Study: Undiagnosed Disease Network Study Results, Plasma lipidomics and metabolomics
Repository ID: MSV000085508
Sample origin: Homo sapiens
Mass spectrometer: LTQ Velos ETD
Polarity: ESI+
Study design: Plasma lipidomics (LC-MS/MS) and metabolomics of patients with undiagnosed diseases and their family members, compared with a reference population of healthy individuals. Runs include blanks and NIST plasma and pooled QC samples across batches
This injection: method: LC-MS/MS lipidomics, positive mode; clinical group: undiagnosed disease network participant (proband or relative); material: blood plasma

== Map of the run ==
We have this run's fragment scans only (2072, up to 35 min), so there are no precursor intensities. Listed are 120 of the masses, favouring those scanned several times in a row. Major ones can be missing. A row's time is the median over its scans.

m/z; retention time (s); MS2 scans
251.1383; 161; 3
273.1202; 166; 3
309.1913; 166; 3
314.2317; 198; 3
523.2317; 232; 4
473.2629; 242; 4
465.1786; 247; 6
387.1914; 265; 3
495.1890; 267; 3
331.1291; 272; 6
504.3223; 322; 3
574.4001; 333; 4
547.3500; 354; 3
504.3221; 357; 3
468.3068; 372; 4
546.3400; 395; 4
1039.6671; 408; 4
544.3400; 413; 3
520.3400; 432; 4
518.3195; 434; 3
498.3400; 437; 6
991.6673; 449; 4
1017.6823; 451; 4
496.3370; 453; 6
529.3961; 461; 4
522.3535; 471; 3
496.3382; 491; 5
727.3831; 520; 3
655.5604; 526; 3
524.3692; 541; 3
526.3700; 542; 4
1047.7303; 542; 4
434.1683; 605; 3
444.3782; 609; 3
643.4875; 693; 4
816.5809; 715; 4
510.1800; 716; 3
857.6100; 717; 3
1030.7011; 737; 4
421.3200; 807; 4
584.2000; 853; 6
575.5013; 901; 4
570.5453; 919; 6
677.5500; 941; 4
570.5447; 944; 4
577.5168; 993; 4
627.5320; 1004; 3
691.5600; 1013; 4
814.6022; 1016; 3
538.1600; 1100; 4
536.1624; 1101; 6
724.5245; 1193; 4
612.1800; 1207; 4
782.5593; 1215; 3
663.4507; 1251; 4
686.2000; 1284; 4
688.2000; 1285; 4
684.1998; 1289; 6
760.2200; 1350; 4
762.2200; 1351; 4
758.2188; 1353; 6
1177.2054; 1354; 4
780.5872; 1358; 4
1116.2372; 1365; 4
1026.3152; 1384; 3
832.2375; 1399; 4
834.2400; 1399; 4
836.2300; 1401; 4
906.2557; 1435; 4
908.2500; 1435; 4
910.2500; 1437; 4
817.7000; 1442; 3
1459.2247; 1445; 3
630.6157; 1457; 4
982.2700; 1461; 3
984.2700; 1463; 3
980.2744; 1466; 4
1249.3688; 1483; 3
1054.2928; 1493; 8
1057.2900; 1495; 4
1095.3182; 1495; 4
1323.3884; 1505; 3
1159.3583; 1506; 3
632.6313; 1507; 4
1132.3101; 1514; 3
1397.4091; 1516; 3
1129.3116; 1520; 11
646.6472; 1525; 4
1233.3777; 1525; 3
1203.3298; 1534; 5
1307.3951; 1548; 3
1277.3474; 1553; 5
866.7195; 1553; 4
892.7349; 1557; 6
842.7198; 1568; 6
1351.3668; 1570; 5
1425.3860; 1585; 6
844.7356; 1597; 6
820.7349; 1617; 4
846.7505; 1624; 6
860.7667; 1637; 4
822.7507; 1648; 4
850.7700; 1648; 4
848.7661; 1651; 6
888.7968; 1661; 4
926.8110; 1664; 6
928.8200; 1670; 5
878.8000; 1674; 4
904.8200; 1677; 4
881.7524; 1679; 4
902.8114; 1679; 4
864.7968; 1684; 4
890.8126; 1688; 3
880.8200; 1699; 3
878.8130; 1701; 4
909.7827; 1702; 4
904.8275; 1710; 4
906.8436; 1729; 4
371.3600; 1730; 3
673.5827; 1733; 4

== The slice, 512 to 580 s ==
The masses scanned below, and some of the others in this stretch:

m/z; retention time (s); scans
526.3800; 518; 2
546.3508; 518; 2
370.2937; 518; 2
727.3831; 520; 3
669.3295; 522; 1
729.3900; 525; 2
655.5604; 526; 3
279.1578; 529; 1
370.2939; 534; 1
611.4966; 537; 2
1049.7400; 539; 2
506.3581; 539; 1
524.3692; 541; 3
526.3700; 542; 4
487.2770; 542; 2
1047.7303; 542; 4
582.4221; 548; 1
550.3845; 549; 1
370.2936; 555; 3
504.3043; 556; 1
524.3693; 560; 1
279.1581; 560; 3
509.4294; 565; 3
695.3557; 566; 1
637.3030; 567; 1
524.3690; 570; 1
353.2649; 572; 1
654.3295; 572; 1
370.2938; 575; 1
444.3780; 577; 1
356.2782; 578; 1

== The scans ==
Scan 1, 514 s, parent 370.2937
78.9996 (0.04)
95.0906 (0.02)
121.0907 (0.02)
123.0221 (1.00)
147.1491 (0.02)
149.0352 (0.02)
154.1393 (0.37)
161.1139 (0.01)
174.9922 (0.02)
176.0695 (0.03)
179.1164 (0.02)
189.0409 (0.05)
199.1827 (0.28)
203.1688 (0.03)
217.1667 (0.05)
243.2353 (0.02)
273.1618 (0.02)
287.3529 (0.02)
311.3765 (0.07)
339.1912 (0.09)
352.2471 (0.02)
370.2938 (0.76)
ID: Tentative composition C21H40NO4+. This scan alone may not settle the call.

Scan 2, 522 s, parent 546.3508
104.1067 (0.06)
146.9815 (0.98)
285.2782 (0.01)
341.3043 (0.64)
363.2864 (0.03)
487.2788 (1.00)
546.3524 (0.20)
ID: Assigned product ions: 487.2788 C23H45NaO7P+, 341.3043 C21H41O3+, 146.9815 C2H5NaO4P+. Probably LPC 18:0, C26H54NO7P, as [M+Na]+.

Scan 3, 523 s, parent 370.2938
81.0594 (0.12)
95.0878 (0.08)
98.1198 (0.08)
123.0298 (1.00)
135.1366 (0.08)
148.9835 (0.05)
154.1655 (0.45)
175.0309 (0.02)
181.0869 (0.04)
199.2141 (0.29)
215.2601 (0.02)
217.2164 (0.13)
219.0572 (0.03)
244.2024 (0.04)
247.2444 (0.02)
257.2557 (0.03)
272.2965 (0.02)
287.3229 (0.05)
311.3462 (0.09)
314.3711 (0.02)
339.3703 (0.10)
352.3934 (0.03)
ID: Tentative composition C21H40NO4+. Some main peaks are unassigned, so the spectrum may be mixed.

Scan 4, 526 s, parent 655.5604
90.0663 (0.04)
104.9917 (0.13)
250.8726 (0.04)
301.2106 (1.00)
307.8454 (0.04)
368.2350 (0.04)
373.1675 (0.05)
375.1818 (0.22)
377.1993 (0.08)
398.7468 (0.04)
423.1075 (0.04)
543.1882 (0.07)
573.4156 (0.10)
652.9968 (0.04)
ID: Tentative composition C38H75N2O6+. This scan alone may not settle the call.

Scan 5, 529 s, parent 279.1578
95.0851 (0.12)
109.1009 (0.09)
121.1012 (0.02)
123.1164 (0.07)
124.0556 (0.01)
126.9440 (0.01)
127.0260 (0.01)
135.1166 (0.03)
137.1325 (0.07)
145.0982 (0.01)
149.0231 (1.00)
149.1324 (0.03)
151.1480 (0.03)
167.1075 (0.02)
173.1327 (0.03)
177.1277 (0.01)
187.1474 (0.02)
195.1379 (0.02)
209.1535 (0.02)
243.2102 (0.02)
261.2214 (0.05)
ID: Fragments: 149.0231 C8H5O3+, 109.1009 C8H13+, 95.0851 C7H11+. Ion C16H23O4+, likely [M+H]+ of C16H22O4; structure open.

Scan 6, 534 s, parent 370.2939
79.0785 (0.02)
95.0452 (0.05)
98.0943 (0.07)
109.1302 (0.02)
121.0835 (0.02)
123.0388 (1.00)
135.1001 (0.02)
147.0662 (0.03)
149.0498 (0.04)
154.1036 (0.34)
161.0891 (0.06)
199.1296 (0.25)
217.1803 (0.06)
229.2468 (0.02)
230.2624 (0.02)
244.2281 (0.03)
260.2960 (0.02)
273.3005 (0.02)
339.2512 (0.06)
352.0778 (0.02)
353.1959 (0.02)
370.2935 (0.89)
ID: Tentative composition C21H40NO4+. Some main peaks are unassigned, so the spectrum may be mixed.

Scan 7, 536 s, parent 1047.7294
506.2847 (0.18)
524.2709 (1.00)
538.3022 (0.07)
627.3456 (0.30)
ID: Tentative composition C52H109N2O14P2+. This scan alone may not settle the call. Some main peaks are unassigned, so the spectrum may be mixed.

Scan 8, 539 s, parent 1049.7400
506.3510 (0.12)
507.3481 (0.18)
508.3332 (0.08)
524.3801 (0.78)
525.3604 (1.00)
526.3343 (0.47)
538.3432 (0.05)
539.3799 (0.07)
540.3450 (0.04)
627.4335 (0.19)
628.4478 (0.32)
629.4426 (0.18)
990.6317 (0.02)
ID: Tentative composition C52H109N2O14P2+. The selected precursor is its M+2 isotope peak.

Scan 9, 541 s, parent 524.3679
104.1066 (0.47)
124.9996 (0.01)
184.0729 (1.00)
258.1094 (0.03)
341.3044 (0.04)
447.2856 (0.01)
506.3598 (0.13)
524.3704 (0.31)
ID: Assigned ions: 506.3598 C26H53NO6P+, 184.0729 C5H15NO4P+, 104.1066 C5H14NO+. lysophosphatidylcholine; LPC 18:0; C26H54NO7P; [M+H]+.

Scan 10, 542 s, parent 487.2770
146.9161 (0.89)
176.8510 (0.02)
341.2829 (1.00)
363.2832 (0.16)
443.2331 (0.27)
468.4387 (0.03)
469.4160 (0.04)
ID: Tentative composition C23H45NaO7P+. This scan alone may not settle the call.

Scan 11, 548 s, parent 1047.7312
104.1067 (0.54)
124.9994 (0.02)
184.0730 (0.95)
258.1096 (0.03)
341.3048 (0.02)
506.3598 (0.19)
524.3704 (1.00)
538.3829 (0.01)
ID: Appears at about the same time as scan 9, and together they fit one molecule, C26H54NO7P, as [M+H]+ there and [2M+H]+ here. So this ion is probably C52H109N2O14P2+.

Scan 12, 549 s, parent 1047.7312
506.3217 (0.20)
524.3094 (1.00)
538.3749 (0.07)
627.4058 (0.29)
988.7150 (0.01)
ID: Appears at about the same time as scan 9, and together they fit one molecule, C26H54NO7P, as [M+H]+ there and [2M+H]+ here. The ion is then C52H109N2O14P2+.

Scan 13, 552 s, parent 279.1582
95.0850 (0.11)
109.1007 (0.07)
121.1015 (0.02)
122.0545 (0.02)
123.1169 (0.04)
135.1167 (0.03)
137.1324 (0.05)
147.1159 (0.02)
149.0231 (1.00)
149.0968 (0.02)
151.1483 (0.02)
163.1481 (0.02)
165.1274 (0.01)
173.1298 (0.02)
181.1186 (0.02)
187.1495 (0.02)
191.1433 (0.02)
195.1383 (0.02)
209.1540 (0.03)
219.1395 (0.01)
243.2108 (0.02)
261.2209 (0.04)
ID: Fragments: 149.0231 C8H5O3+, 95.0850 C7H11+. Ion C16H23O4+, likely [M+H]+ of C16H22O4; structure open.

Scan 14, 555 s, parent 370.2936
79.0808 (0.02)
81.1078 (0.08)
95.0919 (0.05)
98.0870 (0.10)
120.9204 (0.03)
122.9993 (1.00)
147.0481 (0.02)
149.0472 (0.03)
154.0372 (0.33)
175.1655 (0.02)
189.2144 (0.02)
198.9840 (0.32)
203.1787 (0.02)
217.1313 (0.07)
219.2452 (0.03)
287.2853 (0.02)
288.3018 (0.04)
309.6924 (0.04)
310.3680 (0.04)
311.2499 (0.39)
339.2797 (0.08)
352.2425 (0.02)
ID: Tentative composition C21H40NO4+. This scan alone may not settle the call. Some main peaks are unassigned, so the spectrum may be mixed.

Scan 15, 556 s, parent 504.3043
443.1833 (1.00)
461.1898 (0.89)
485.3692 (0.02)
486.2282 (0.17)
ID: Tentative composition C23H48NNaO7P+. This scan alone may not settle the call. Some main peaks are unassigned, so the spectrum may be mixed.

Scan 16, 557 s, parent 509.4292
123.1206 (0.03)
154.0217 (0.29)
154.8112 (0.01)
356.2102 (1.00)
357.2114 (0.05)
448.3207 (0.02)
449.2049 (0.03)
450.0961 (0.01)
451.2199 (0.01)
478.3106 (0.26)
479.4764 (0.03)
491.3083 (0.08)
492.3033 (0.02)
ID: Tentative composition C30H57N2O4+. This scan alone may not settle the call. Some main peaks are unassigned, so the spectrum may be mixed.

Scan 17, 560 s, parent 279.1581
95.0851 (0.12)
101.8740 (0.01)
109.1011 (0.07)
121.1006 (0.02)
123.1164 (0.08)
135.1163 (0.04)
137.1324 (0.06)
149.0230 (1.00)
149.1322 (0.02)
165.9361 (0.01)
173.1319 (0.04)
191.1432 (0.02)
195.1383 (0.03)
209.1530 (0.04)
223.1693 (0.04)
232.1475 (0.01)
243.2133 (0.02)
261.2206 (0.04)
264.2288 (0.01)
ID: Peaks explained: 149.0230 C8H5O3+, 123.1164 C9H15+, 109.1011 C8H13+, 95.0851 C7H11+. [M+H]+ of C16H22O4; a weak lead is Dibutyl phthalate, CCCCOC(=O)c1ccccc1C(=O)OCCCC or something close to it.

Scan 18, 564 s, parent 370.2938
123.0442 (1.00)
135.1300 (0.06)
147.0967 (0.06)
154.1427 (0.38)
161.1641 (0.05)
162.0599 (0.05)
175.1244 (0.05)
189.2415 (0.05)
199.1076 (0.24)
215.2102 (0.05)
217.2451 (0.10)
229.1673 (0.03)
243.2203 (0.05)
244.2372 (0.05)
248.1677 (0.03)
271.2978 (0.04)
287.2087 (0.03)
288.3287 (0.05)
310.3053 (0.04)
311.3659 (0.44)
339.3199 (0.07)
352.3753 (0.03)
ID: Fragments: 271.2978 C18H39O+, 123.0442 C7H7O2+. Tentative composition C21H40NO4+.

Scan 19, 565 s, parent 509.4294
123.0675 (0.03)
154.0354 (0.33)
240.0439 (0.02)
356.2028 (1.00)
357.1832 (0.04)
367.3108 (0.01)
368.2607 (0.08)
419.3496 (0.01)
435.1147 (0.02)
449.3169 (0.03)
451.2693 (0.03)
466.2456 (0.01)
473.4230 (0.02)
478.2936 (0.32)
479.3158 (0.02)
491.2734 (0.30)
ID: Tentative composition C30H57N2O4+. This scan alone may not settle the call. Some main peaks are unassigned, so the spectrum may be mixed.

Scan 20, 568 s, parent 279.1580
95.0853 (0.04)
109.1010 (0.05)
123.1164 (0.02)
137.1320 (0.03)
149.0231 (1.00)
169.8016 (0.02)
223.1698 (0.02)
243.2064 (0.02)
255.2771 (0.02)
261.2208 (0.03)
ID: Assigned product ions: 149.0231 C8H5O3+, 109.1010 C8H13+. [M+H]+ of C16H22O4; a weak lead is Dibutyl phthalate, CCCCOC(=O)c1ccccc1C(=O)OCCCC or something close to it.

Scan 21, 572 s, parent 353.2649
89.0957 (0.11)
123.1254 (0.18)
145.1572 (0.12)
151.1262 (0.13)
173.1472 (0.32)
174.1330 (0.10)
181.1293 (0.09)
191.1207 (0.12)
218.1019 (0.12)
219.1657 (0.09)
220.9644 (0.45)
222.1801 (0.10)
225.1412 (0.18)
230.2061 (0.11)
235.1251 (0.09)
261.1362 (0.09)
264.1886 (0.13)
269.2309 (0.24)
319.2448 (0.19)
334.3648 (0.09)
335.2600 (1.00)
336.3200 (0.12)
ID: By mass alone: 89.0957 C5H13O+.

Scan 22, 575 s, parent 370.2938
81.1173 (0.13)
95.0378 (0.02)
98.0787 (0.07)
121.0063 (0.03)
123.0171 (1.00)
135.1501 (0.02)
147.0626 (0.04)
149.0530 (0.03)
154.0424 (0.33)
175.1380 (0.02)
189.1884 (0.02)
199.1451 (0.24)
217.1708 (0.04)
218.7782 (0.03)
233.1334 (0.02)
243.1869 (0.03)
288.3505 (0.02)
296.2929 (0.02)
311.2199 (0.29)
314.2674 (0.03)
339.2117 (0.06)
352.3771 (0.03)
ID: Tentative composition C21H40NO4+.

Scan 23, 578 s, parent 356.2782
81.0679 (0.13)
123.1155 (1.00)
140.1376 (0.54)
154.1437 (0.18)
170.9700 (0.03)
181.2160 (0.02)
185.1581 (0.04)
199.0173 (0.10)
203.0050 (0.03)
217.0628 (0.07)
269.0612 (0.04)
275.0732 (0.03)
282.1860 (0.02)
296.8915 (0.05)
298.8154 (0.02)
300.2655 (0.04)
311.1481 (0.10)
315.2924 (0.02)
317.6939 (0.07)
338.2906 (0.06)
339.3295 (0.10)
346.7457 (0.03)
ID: Tentative composition C20H38NO4+. This scan alone may not settle the call. Some main peaks are unassigned, so the spectrum may be mixed.

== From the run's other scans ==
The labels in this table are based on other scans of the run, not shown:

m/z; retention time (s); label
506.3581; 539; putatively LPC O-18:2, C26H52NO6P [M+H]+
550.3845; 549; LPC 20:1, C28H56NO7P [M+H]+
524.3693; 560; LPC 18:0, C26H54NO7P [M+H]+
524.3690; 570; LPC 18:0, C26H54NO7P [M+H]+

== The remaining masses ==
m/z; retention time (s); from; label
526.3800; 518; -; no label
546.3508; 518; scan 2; likely LPC 18:0, C26H54NO7P [M+Na]+
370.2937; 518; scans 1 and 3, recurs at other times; tentatively C21H40NO4+ (perhaps background, or a peak's tail)
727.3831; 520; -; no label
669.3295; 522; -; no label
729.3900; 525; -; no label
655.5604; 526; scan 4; tentatively C38H75N2O6+
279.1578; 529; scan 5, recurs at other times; probably C16H22O4 [M+H]+ (perhaps background, or a peak's tail)
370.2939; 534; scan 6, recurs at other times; tentatively C21H40NO4+ (the spectrum may be mixed) (perhaps background, or a peak's tail)
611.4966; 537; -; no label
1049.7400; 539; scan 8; perhaps an isotope peak of C52H109N2O14P2+
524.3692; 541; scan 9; LPC 18:0, C26H54NO7P [M+H]+
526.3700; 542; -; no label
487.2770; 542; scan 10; tentatively C23H45NaO7P+
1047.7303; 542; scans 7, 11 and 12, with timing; probably [2M+H]+ of the molecule that gives 524.3692 (LPC 18:0)
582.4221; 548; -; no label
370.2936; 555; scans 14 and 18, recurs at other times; tentatively C21H40NO4+ (the spectrum may be mixed) (perhaps background, or a peak's tail)
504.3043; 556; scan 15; tentatively C23H48NNaO7P+ (the spectrum may be mixed)
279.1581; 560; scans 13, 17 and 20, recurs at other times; tentatively Dibutyl phthalate or an isomer, C16H22O4 [M+H]+, usually a lab contaminant (perhaps background, or a peak's tail)
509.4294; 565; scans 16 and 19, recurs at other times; tentatively C30H57N2O4+ (the spectrum may be mixed) (perhaps background, or a peak's tail)
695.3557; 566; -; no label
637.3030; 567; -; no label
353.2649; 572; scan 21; no label
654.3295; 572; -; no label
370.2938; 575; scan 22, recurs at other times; tentatively C21H40NO4+ (perhaps background, or a peak's tail)
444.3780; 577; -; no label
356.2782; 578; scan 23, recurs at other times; tentatively C20H38NO4+ (the spectrum may be mixed) (perhaps background, or a peak's tail)

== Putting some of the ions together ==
- At 541 s, 2 masses probably come from one molecule, LPC 18:0 (C26H54NO7P): 524.3692 [M+H]+ and 1047.7303 [2M+H]+.